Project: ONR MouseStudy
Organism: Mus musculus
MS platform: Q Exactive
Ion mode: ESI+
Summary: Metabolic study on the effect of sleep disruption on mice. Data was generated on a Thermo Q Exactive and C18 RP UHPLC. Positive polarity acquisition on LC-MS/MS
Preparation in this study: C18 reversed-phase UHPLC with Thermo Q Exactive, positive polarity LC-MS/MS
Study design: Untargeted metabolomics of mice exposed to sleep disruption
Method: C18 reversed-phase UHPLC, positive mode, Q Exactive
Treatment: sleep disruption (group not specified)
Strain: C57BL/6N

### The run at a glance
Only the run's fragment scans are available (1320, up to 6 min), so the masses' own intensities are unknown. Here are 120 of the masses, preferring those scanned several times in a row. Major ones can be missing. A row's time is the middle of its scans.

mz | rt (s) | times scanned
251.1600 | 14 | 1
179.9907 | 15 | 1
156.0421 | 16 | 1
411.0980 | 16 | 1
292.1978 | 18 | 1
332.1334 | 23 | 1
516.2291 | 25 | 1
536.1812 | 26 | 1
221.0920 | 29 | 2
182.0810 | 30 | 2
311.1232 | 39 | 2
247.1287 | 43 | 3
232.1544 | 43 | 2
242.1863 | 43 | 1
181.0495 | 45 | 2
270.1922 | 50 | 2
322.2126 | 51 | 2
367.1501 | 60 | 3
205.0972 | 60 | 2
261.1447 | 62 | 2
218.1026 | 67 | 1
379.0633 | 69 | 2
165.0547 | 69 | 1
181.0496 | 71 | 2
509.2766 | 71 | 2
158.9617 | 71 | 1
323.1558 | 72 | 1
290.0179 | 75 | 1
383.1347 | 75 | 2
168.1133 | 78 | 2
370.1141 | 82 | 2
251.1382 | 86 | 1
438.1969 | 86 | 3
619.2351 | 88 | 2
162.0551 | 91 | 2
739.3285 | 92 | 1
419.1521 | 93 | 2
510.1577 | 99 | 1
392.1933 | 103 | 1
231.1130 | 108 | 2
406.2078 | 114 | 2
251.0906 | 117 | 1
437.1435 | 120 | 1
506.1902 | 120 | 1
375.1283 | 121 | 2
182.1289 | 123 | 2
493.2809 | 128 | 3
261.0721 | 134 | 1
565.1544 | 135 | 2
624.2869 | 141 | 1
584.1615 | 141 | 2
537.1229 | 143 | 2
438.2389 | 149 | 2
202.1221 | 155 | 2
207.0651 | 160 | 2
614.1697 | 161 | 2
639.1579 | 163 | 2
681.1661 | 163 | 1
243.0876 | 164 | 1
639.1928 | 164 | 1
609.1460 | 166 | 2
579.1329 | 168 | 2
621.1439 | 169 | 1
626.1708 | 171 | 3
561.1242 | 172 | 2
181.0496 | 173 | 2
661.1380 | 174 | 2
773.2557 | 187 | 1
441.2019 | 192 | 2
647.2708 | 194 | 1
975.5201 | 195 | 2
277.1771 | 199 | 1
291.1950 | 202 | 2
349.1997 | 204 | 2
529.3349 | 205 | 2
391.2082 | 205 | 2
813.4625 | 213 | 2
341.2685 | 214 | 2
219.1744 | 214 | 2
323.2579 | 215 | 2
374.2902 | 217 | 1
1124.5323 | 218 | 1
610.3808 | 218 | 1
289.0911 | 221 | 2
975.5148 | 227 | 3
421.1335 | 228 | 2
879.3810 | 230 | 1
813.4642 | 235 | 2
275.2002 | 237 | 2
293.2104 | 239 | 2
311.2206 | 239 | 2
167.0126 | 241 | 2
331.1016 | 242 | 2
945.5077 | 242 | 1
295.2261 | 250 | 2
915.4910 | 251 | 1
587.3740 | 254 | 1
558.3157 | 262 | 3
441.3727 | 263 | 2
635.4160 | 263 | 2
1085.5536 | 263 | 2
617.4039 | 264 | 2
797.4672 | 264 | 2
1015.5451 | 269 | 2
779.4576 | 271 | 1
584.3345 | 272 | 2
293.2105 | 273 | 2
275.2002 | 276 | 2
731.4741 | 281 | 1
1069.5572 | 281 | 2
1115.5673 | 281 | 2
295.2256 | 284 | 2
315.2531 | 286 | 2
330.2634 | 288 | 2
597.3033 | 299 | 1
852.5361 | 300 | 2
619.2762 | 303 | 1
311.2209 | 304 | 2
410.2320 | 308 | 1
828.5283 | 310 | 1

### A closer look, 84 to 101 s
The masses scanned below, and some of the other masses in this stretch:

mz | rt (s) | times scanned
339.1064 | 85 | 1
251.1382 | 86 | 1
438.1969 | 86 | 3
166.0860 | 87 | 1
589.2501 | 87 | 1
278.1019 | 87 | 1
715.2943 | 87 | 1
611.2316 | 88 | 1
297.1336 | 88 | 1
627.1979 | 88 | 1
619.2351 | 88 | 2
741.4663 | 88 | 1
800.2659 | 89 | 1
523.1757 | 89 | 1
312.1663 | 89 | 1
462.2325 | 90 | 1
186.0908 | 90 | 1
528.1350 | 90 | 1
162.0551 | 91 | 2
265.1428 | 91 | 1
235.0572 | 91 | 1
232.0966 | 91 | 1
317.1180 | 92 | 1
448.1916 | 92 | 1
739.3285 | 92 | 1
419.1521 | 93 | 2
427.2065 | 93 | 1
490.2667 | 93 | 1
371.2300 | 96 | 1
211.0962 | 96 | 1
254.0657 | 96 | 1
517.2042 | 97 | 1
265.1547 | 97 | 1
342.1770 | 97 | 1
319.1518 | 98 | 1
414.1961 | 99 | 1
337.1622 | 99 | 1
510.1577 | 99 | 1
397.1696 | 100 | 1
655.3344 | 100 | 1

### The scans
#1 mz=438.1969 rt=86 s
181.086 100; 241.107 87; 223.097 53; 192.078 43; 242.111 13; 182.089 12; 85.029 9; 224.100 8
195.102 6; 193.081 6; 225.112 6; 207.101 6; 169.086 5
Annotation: C18H32NO11+; most likely C18H28O11 as [M+NH4]+. No structure assigned.
Possible structures for C18H28O11 [M+NH4]+ (probability): COc1cc(C(O)C(CO)OC2OC(CO)C(O)C(O)C2O)cc(OC)c1OC: 16% | COc1cc(C(O)C(O)COC2OC(CO)C(O)C(O)C2O)cc(OC)c1OC (in silico): 4% | none of these: 80%

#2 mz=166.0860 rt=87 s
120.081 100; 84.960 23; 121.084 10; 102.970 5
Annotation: [M+H]+ of C9H11NO2. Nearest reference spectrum Phenylalanine, NC(Cc1ccccc1)C(=O)O; the fit is partial, so an isomer is as likely. Class: Organic acids and derivatives > Carboxylic acids and derivatives.

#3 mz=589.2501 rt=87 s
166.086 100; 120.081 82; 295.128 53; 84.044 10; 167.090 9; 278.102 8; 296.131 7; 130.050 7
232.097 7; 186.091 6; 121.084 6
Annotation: Ion formula C28H37N4O10+; adduct and structure open. Likely class: Carboxylic acids and derivatives.

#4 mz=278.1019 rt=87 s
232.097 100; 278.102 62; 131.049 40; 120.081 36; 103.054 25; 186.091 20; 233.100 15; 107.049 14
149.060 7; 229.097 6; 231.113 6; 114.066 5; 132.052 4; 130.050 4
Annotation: Ion formula C14H16NO5+; adduct and structure open. Likely class: Carboxylic acids and derivatives.

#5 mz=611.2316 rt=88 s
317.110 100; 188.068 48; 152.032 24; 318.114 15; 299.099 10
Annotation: Ion formula C28H36N4NaO10+; adduct and structure open. Likely class: Carboxylic acids and derivatives.

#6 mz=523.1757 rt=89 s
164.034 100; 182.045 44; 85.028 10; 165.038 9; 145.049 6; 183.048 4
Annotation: [M+NH4]+ of C20H27NO14: DIBOA + O-Hex-Hex, O=C1C(OC2OC(CO)C(OC3OC(CO)C(O)C(O)C3O)C(O)C2O)Oc2ccccc2N1O, or an isomer much like it. Likely class: Benzoxazines.
Possible structures for C20H27NO14 [M+NH4]+ (probability): DIBOA + O-Hex-Hex, O=C1C(OC2OC(CO)C(OC3OC(CO)C(O)C(O)C3O)C(O)C2O)Oc2ccccc2N1O: 18% | O=C1C(OC2OC(COC3OC(CO)C(O)C(O)C3O)C(O)C(O)C2O)Oc2ccccc2N1O (in silico): 3% | none of these: 79%

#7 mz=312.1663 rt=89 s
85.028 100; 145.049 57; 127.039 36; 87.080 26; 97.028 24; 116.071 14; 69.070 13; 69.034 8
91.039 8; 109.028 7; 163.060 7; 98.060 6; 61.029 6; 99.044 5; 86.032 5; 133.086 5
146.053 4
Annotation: C12H26NO8+; most likely C12H22O8 as [M+NH4]+. No structure assigned.

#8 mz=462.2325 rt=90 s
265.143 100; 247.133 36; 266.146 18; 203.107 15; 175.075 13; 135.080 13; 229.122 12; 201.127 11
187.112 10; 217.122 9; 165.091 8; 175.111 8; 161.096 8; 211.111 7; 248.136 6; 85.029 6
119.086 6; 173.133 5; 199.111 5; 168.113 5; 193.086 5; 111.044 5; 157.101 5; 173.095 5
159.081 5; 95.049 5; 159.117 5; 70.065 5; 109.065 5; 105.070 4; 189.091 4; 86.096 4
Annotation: C21H36NO10+; most likely C21H32O10 as [M+NH4]+. No structure assigned. Likely class: Prenol lipids.
Possible structures for C21H32O10 [M+NH4]+ (probability): dihydrophaseic acid 4-O-glucoside, CC(C=CC1(O)C2(C)COC1(C)CC(OC1OC(CO)C(O)C(O)C1O)C2)=CC(=O)O: 28% | CC1C2(OC3OC(CO)C(O)C(O)C3O)CC34CC(=O)OC3(CC(O)C4C)C1(C)CO2: 5% | none of these: 67%

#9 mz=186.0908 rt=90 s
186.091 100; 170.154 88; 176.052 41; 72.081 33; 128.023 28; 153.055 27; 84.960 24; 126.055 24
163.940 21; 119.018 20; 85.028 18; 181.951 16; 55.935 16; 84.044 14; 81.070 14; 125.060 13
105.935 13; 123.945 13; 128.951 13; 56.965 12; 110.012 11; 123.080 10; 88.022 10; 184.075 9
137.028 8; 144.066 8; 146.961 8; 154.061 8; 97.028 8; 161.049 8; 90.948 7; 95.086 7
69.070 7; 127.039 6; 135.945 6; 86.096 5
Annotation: Best ion formula, uncertain: C12H12NO+. May be an in-source fragment. Much of the strong signal is not assigned to this ion.

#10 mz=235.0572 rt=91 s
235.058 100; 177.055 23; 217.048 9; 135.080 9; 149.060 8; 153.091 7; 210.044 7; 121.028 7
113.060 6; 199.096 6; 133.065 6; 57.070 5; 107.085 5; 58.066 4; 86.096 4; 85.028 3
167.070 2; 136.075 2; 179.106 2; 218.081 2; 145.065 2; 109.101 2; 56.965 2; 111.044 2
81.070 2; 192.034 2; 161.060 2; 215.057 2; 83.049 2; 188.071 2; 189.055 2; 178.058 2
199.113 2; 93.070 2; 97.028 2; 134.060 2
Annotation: Low-mass fragments fit 111.044 C6H7O2+, 107.085 C8H11+, 86.096 C5H12N+, 85.028 C4H5O2+, 57.070 C4H9+. Commonly read as 86.096 (leucine or isoleucine immonium), though other structures fit.

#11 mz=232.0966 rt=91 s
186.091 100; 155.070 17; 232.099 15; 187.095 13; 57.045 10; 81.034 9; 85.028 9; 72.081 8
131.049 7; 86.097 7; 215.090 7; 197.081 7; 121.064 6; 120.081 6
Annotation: Best ion formula, uncertain: C13H14NO3+.

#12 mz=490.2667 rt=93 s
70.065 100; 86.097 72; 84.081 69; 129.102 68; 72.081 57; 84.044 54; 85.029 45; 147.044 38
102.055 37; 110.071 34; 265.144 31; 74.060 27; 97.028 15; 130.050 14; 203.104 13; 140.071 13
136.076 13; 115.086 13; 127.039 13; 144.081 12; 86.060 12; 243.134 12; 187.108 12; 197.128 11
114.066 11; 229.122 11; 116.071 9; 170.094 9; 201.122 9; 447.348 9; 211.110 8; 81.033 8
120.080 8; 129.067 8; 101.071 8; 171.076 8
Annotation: Low-mass fragments fit 86.097 C5H12N+, 84.081 C5H10N+, 84.044 C4H6NO+, 72.081 C4H10N+, 70.065 C4H8N+. Commonly read as 86.097 (leucine or isoleucine immonium), 84.081 (lysine or pipecolate immonium), 84.044 (glutamate or glutamine fragment), though other structures fit.

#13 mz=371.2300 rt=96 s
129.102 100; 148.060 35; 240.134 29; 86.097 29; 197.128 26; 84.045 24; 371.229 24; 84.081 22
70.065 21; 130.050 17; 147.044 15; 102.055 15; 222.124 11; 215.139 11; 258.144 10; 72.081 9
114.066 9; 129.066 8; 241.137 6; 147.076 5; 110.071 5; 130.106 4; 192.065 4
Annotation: Ion formula C17H31N4O5+; adduct and structure open.
Possible structures (probability): Glu-Lys-Leu, CC(C)CC(NC(=O)C(CCCCN)NC(=O)C(N)CCC(=O)O)C(=O)O as [M+H-H2O]+: 6% | CC(C)CC(NC(=O)C(CCCCN)NC(=O)C1CCC(=O)N1)C(=O)O as [M+H]+ (in silico): 4% | Glu-Lys-Ile, CCC(C)C(NC(=O)C(CCCCN)NC(=O)C(N)CCC(=O)O)C(=O)O as [M+H-H2O]+: 4% | none of these: 86%

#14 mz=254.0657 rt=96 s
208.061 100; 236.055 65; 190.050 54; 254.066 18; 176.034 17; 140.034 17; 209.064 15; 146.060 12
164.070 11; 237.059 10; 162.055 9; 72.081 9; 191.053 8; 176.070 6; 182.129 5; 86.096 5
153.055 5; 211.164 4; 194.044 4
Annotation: C11H12NO6+; most likely C11H11NO6 as [M+H]+. No structure assigned.

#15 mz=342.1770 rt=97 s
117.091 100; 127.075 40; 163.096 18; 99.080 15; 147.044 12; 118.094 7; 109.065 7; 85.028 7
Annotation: C13H28NO9+; most likely C13H24O9 as [M+NH4]+. No structure assigned. Likely class: Fatty Acyls.

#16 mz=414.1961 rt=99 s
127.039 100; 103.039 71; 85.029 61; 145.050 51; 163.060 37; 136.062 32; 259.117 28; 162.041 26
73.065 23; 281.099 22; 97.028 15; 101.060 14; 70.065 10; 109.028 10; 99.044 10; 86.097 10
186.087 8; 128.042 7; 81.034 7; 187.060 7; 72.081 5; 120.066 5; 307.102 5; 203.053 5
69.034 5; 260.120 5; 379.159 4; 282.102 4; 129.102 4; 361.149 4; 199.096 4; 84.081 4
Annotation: C16H32NO11+; most likely C16H28O11 as [M+NH4]+. No structure assigned.

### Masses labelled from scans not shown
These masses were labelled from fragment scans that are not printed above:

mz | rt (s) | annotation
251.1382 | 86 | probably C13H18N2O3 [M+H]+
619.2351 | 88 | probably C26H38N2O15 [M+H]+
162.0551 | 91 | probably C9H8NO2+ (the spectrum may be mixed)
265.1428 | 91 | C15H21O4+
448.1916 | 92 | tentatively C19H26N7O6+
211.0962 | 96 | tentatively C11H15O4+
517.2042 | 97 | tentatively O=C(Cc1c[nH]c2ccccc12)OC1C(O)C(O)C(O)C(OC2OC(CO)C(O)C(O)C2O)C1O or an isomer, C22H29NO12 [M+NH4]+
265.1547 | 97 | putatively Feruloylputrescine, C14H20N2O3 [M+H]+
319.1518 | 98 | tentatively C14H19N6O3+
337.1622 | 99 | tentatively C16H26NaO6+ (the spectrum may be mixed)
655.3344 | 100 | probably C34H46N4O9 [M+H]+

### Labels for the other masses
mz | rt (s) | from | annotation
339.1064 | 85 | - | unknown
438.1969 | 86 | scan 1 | probably C18H28O11 [M+NH4]+
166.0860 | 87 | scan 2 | tentatively Phenylalanine or an isomer, C9H11NO2 [M+H]+
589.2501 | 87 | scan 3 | C28H37N4O10+
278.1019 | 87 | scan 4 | C14H16NO5+
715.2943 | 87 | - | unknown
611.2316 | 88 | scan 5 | C28H36N4NaO10+
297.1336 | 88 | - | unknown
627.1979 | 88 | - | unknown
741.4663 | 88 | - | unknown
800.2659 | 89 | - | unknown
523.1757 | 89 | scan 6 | DIBOA + O-Hex-Hex or an isomer, C20H27NO14 [M+NH4]+
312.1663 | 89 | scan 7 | probably C12H22O8 [M+NH4]+
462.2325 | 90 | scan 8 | probably C21H32O10 [M+NH4]+
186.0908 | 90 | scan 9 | tentatively C12H12NO+ (the spectrum may be mixed)
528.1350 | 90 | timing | probably [M+Na]+ of the molecule that gives 523.1757 (DIBOA + O-Hex-Hex or an isomer)
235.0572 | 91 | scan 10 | unknown
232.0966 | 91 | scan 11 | tentatively C13H14NO3+
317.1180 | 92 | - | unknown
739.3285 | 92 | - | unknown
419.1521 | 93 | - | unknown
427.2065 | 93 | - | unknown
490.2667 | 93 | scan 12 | unknown
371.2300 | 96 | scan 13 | C17H31N4O5+
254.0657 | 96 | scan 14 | probably C11H11NO6 [M+H]+
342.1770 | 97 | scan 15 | probably C13H24O9 [M+NH4]+
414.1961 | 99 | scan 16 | probably C16H28O11 [M+NH4]+
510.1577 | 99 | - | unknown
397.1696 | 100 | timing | probably [M+H]+ of the molecule that gives 414.1961 (C16H28O11)

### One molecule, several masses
- At 89 s, 2 masses probably come from one molecule, DIBOA + O-Hex-Hex or an isomer (C20H27NO14): 523.1757 [M+NH4]+ and 528.1350 [M+Na]+.
- At 99 s, 2 masses probably come from one molecule, C16H28O11: 414.1961 [M+NH4]+ and 397.1696 [M+H]+.